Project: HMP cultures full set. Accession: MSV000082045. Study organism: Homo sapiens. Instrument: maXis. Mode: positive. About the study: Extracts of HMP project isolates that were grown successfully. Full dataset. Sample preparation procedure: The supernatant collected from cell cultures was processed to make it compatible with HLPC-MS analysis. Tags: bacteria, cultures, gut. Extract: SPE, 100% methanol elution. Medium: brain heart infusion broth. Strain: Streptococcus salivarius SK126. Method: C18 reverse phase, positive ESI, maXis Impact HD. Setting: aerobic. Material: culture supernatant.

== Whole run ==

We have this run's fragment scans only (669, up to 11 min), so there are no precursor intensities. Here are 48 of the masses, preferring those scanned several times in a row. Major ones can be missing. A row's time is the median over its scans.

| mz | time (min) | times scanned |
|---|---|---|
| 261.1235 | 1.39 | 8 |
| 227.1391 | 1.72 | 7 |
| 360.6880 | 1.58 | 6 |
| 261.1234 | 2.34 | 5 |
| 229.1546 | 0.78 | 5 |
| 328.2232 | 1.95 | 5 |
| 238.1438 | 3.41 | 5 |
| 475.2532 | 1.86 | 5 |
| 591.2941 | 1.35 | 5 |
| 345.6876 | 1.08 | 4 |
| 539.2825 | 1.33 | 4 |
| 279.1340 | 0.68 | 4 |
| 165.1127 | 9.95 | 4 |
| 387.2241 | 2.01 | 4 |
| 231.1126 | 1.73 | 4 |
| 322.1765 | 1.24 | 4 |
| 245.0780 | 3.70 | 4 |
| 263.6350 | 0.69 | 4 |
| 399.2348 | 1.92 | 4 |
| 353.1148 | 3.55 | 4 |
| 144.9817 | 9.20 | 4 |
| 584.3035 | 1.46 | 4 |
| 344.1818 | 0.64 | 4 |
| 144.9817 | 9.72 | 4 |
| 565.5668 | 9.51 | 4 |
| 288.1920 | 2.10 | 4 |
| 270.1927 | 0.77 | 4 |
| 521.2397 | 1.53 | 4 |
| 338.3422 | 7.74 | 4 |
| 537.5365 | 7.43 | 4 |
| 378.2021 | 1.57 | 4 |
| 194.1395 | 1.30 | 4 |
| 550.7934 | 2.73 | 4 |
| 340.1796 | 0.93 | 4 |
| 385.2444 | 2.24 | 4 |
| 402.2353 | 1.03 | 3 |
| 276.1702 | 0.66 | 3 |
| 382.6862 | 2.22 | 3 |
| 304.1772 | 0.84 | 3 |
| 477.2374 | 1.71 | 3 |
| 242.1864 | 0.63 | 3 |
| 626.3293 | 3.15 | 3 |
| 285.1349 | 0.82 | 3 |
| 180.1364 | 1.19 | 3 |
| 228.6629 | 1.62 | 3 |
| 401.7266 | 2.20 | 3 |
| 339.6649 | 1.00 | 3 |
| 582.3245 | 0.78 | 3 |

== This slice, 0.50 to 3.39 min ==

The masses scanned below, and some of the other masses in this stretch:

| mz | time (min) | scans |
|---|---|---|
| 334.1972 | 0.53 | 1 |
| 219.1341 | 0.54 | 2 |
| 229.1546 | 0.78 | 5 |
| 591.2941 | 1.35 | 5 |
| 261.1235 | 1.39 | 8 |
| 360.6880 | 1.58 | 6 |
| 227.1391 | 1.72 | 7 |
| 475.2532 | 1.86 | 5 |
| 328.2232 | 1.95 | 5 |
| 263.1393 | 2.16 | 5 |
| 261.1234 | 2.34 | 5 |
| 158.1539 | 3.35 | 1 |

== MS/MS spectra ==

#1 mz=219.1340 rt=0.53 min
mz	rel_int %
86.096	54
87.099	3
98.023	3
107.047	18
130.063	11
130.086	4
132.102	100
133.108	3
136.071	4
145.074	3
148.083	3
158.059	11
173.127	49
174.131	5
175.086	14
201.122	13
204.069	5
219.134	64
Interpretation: Level 3: C9H18N2O4 | [M+H]+ | Serylleucine or isomer | CC(C)CC(NC(=O)C(N)CO)C(=O)O.
Peak assignments: m/z 86.096 C5H12N+ (C4H7NO4 lost); m/z 132.102 C6H14NO2+ (C3H5NO2 lost); m/z 173.127 C8H17N2O2+ (CH2O2 lost); m/z 201.122 C9H17N2O3+ (H2O lost); m/z 219.134 precursor

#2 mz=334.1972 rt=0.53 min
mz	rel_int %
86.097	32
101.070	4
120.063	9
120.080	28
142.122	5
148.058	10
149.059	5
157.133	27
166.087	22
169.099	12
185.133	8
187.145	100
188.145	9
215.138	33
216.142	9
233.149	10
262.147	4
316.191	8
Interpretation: C14H28N3O6+; most likely C14H27N3O6 as [M+H]+. No structure assigned. Estimated probability 0.98. Likely class: Polypeptides.
Peak assignments: m/z 86.097 C5H12N+; m/z 101.070 C4H9N2O+; m/z 142.122 C8H16NO+ (C6H12N2O5 lost); m/z 157.133 C8H17N2O+ (C6H11NO5 lost); m/z 166.087 C9H12NO2+; m/z 187.145 C9H19N2O2+ (C5H9NO4 lost); m/z 215.138 C10H19N2O3+ (C4H9NO3 lost); m/z 233.149 C10H21N2O4+ (C4H7NO2 lost)

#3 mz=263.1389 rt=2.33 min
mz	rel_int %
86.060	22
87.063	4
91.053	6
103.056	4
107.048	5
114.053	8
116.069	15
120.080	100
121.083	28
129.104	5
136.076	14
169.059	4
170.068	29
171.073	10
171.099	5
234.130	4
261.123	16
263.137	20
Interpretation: C14H19N2O3+; most likely C14H18N2O3 as [M+H]+. No structure assigned. Estimated probability 0.94. Likely class: Carboxylic acids and derivatives.
Peak assignments: m/z 86.060 C4H8NO+ (C10H11NO2 lost); m/z 91.053 C7H7+ (C7H12N2O3 lost); m/z 107.048 C7H7O+ (C7H12N2O2 lost); m/z 116.069 C5H10NO2+ (C9H9NO lost); m/z 136.076 C8H10NO+ (C6H9NO2 lost); m/z 169.059 C7H9N2O3+ (C7H10 lost); m/z 170.068 C7H10N2O3+•; m/z 263.137 precursor

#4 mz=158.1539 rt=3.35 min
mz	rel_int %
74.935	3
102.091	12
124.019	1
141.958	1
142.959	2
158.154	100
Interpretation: C9H20NO+; most likely C9H19NO as [M+H]+. No structure assigned. Estimated probability 0.93.
Peak assignments: m/z 102.091 C5H12NO+ (C4H8 lost); m/z 158.154 precursor

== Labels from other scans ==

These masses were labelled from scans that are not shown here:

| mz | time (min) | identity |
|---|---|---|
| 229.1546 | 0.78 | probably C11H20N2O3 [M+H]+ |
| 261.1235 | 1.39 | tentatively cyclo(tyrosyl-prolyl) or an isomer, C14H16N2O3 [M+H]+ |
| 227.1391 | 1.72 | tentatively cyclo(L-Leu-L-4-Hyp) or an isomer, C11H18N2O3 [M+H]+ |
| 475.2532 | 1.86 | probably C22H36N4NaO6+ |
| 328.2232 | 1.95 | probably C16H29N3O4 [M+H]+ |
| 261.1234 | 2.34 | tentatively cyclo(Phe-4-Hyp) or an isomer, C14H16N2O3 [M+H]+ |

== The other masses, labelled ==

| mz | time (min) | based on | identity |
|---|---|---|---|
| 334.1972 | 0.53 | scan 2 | probably C14H27N3O6 [M+H]+ |
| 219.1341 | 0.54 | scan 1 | tentatively Serylleucine or an isomer, C9H18N2O4 [M+H]+ |
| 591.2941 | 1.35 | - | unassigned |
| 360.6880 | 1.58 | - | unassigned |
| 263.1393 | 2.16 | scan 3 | probably C14H18N2O3 [M+H]+ |
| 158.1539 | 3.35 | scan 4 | probably C9H19NO [M+H]+ |